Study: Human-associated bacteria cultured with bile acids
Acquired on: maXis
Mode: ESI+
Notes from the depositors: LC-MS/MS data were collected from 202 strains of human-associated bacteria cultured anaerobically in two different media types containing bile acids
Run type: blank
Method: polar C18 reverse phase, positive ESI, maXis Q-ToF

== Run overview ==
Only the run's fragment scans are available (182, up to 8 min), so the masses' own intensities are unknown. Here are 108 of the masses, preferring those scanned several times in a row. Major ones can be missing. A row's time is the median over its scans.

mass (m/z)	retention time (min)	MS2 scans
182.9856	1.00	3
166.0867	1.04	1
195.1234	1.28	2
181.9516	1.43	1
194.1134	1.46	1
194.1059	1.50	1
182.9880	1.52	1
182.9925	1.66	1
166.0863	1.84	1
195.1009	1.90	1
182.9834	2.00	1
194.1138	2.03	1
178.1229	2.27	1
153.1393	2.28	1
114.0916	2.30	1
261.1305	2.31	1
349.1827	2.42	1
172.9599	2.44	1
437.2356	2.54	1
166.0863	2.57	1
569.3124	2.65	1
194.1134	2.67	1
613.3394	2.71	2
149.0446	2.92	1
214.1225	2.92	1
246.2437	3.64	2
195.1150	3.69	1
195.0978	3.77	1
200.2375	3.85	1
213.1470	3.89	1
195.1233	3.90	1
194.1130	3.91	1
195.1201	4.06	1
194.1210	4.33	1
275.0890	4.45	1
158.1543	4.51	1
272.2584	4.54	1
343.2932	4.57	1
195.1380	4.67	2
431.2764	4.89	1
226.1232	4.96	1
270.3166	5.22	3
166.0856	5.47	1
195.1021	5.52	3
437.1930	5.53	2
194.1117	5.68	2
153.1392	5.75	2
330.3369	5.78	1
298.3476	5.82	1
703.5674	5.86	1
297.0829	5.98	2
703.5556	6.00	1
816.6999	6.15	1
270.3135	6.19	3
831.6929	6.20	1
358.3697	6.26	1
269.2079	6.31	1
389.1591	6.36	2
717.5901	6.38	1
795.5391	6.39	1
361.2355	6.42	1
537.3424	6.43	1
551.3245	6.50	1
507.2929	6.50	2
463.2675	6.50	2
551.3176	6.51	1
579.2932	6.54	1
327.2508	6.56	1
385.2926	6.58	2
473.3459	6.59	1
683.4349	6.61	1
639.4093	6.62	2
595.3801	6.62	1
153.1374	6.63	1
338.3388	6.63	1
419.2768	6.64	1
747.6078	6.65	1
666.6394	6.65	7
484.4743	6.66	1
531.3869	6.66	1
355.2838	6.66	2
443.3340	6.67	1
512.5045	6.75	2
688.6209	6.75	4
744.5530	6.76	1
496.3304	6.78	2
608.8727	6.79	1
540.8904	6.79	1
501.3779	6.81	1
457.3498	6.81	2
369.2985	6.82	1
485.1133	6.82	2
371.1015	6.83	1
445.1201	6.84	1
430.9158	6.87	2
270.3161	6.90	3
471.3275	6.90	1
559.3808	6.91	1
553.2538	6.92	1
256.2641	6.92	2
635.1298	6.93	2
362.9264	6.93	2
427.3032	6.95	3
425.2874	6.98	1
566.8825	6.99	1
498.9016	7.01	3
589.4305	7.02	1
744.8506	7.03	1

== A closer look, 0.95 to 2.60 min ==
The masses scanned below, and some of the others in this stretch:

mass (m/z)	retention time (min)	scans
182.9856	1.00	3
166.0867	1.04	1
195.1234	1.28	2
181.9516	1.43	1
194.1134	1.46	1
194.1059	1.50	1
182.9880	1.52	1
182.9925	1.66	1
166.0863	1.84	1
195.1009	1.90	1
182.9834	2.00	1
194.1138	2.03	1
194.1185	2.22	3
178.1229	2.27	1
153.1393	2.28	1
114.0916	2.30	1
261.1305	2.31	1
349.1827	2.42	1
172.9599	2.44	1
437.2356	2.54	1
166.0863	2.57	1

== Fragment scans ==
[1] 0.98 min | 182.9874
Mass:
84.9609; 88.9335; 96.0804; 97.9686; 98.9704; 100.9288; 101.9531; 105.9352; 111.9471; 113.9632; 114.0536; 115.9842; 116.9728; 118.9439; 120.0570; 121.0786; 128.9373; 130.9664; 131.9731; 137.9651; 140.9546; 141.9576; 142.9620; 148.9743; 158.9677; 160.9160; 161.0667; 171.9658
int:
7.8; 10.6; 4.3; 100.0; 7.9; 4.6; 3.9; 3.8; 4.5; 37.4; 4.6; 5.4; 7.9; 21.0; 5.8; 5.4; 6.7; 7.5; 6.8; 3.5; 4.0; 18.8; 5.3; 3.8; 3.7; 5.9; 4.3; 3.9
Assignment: Reads as inorganic or metal-containing ion.

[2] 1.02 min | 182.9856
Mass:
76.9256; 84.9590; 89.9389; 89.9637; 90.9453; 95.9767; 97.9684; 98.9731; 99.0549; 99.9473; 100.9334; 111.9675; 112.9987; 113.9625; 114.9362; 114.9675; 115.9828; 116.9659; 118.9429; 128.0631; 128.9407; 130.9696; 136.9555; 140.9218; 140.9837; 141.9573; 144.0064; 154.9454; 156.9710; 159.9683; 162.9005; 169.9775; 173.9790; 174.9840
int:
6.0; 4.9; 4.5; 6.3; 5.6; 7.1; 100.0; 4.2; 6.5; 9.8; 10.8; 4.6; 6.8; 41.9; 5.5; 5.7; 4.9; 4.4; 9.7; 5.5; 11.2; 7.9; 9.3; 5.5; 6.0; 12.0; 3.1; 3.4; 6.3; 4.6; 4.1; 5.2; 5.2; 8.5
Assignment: Reads as inorganic or metal-containing ion.

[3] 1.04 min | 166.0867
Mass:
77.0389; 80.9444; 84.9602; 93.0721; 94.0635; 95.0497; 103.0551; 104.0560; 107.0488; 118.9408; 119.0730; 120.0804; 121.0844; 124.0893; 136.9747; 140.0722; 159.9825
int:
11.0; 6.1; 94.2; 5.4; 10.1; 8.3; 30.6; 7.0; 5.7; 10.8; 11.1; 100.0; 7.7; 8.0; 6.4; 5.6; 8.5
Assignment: [M+H]+ of C9H11NO2, probably Phenylalanine, NC(Cc1ccccc1)C(=O)O. A better scan would help confirm this.
Candidates for C9H11NO2 [M+H]+, with the chance of each: 81% Phenylalanine, NC(Cc1ccccc1)C(=O)O; 19% something else
Assigned peaks: 77.0389 C6H5+ phenyl; 95.0497 C6H7O+; 103.0551 C8H7+; 107.0488 C7H7O+; 119.0730 C8H9N+•; 120.0804 C8H10N+ phenylalanine immonium

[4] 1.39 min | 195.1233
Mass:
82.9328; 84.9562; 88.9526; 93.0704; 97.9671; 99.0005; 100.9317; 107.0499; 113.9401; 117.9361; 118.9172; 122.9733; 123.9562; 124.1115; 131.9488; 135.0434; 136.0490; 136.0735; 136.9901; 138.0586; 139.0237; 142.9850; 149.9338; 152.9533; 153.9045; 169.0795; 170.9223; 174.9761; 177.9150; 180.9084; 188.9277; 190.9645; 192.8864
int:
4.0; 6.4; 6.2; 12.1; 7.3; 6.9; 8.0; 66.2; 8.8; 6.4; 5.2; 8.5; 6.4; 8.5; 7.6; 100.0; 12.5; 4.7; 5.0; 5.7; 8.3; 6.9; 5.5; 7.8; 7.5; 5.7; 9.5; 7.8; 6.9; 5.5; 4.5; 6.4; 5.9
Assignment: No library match. No formula scored well. Low-mass fragments fit 124.1115 C8H14N+.

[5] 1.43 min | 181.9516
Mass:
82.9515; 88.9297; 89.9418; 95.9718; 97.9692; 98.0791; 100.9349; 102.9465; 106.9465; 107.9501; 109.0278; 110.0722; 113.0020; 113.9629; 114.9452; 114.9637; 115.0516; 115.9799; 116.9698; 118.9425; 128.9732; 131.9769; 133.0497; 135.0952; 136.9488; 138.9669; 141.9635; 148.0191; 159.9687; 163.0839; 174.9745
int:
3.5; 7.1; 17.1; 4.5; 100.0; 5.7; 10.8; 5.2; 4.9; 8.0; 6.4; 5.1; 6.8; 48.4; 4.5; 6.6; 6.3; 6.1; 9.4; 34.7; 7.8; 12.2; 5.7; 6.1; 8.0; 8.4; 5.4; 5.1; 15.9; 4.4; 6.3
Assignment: Reads as inorganic or metal-containing ion.

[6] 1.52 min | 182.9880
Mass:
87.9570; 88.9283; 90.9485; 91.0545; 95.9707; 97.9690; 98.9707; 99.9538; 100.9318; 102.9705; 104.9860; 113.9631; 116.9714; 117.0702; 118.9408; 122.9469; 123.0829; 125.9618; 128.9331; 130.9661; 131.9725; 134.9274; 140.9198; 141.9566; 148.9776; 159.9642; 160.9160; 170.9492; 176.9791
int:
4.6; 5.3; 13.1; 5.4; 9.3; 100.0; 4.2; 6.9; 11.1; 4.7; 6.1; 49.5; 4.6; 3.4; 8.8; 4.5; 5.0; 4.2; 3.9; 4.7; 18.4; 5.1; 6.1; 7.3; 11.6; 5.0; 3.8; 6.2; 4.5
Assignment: Reads as inorganic or metal-containing ion.

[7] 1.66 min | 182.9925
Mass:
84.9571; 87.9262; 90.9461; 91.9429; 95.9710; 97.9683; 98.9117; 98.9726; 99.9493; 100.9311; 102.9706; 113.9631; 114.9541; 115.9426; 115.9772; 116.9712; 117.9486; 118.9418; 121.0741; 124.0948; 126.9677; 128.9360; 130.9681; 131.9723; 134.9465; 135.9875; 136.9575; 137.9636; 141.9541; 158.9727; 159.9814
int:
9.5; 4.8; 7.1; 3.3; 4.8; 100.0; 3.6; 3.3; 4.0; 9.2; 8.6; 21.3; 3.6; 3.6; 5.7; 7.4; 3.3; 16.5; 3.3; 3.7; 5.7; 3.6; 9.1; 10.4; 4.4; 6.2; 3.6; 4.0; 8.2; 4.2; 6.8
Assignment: Reads as inorganic or metal-containing ion.

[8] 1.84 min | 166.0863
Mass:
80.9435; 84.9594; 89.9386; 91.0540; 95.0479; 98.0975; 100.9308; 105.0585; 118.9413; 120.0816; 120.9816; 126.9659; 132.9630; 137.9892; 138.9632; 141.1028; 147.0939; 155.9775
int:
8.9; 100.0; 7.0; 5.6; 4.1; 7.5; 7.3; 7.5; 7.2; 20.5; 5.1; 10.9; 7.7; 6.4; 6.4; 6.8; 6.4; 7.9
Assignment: Likely formula C9H11NO2 ([M+H]+, ion C9H12NO2+). Some main peaks are unassigned, so the spectrum may be mixed.

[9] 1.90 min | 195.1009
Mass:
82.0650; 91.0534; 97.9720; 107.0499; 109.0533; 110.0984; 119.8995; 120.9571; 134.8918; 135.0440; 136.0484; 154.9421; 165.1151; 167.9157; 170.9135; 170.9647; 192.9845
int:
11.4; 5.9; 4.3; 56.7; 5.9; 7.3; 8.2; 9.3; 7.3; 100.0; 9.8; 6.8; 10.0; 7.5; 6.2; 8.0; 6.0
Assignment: Likely formula C11H14O3 ([M+H]+, ion C11H15O3+). A better scan would help confirm this.
Assigned peaks: 91.0534 C7H7+; 107.0499 C7H7O+; 135.0440 C8H7O2+

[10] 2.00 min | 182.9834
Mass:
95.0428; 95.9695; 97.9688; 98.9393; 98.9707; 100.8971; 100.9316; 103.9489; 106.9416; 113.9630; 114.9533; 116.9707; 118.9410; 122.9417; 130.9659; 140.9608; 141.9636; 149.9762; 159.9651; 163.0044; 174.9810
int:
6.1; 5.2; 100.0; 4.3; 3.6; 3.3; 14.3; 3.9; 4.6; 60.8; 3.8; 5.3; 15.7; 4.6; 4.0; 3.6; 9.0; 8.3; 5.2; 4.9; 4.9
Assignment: Reads as inorganic or metal-containing ion.

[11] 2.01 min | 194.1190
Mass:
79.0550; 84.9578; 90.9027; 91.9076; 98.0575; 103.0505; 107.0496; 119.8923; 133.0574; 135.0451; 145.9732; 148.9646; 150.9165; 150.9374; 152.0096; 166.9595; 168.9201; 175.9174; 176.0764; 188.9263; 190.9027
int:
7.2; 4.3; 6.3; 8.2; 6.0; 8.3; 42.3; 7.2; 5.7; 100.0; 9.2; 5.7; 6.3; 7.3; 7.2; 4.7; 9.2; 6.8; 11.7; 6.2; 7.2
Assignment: Ion formula C11H16NO2+; adduct and structure open. A better scan would help confirm this.

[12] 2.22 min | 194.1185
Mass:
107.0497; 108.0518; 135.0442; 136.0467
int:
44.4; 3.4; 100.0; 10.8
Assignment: Ion formula C11H16NO2+; adduct and structure open. A better scan would help confirm this.
Candidates, with the chance of each: 13% (4-carboxyphenyl)methyl-trimethylazanium, C[N+](C)(C)Cc1ccc(C(=O)O)cc1 as [M]+; 3% 2-phenyl-2-(trimethylazaniumyl)acetate, C[N+](C)(C)C(C(=O)[O-])c1ccccc1 as [M+H]+; 3% C[N+](C)(C)CC(=O)c1ccc(O)cc1 as [M]+ (in silico); 81% something else
Assigned peaks: 107.0497 C7H7O+; 135.0442 C8H7O2+

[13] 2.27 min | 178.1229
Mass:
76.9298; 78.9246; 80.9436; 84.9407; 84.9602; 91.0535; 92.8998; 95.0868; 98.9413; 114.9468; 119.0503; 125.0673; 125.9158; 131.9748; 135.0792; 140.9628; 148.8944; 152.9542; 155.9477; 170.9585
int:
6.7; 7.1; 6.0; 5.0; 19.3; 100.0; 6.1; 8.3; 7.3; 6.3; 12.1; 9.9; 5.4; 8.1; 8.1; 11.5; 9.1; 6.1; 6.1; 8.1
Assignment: Tentative composition C11H16NO+.
Assigned peaks: 91.0535 C7H7+

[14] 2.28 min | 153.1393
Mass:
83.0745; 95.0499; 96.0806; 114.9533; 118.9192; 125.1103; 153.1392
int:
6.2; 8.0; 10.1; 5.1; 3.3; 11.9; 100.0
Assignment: Tentative composition C9H17N2+.

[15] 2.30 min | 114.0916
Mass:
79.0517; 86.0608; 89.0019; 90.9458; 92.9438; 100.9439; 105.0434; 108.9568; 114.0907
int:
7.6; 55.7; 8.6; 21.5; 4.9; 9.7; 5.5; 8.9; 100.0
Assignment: Ion formula C6H12NO+; adduct and structure open.

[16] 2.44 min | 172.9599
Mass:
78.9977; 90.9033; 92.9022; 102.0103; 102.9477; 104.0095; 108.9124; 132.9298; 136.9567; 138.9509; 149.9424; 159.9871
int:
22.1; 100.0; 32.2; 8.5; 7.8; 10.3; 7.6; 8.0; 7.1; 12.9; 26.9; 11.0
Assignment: Reads as inorganic or metal-containing ion.

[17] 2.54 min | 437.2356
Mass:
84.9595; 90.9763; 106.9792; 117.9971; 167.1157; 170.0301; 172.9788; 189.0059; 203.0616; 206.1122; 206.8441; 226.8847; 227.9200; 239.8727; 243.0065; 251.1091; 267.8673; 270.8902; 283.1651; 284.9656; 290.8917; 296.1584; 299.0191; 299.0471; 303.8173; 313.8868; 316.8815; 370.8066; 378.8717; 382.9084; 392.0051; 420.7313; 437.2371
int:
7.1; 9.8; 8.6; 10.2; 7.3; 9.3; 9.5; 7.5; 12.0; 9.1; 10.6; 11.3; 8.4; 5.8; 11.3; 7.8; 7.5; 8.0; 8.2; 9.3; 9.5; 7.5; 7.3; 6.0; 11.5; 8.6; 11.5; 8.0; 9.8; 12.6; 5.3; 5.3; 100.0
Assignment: Tentative composition C19H34N4NaO6+. This ion alone may not settle the call.

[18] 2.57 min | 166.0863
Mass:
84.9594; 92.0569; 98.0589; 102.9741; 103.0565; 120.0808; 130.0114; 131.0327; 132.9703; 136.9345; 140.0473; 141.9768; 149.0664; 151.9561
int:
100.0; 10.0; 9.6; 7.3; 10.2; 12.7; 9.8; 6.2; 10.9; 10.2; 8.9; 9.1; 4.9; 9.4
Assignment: Ion formula C9H12NO2+; adduct and structure open. A better scan would help confirm this. Some main peaks are unassigned, so the spectrum may be mixed.

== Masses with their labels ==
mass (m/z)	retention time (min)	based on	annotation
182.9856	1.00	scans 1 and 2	probably an inorganic or metal-containing ion
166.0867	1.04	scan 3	likely Phenylalanine, C9H11NO2 [M+H]+
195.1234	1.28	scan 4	unassigned
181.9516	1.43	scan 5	probably an inorganic or metal-containing ion
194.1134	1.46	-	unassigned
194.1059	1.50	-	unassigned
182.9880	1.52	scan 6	probably an inorganic or metal-containing ion
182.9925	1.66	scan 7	probably an inorganic or metal-containing ion
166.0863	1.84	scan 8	probably C9H11NO2 [M+H]+ (the spectrum may be mixed)
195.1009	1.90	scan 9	probably C11H14O3 [M+H]+
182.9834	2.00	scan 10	probably an inorganic or metal-containing ion
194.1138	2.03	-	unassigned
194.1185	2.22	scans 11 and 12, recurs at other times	probably C11H16NO2+ (perhaps background, or a peak's tail)
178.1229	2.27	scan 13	tentatively C11H16NO+
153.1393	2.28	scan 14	tentatively C9H17N2+
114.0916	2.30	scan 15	probably C6H12NO+
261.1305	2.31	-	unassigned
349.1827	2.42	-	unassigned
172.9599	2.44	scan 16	probably an inorganic or metal-containing ion
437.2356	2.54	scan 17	tentatively C19H34N4NaO6+
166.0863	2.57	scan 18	probably C9H12NO2+ (the spectrum may be mixed)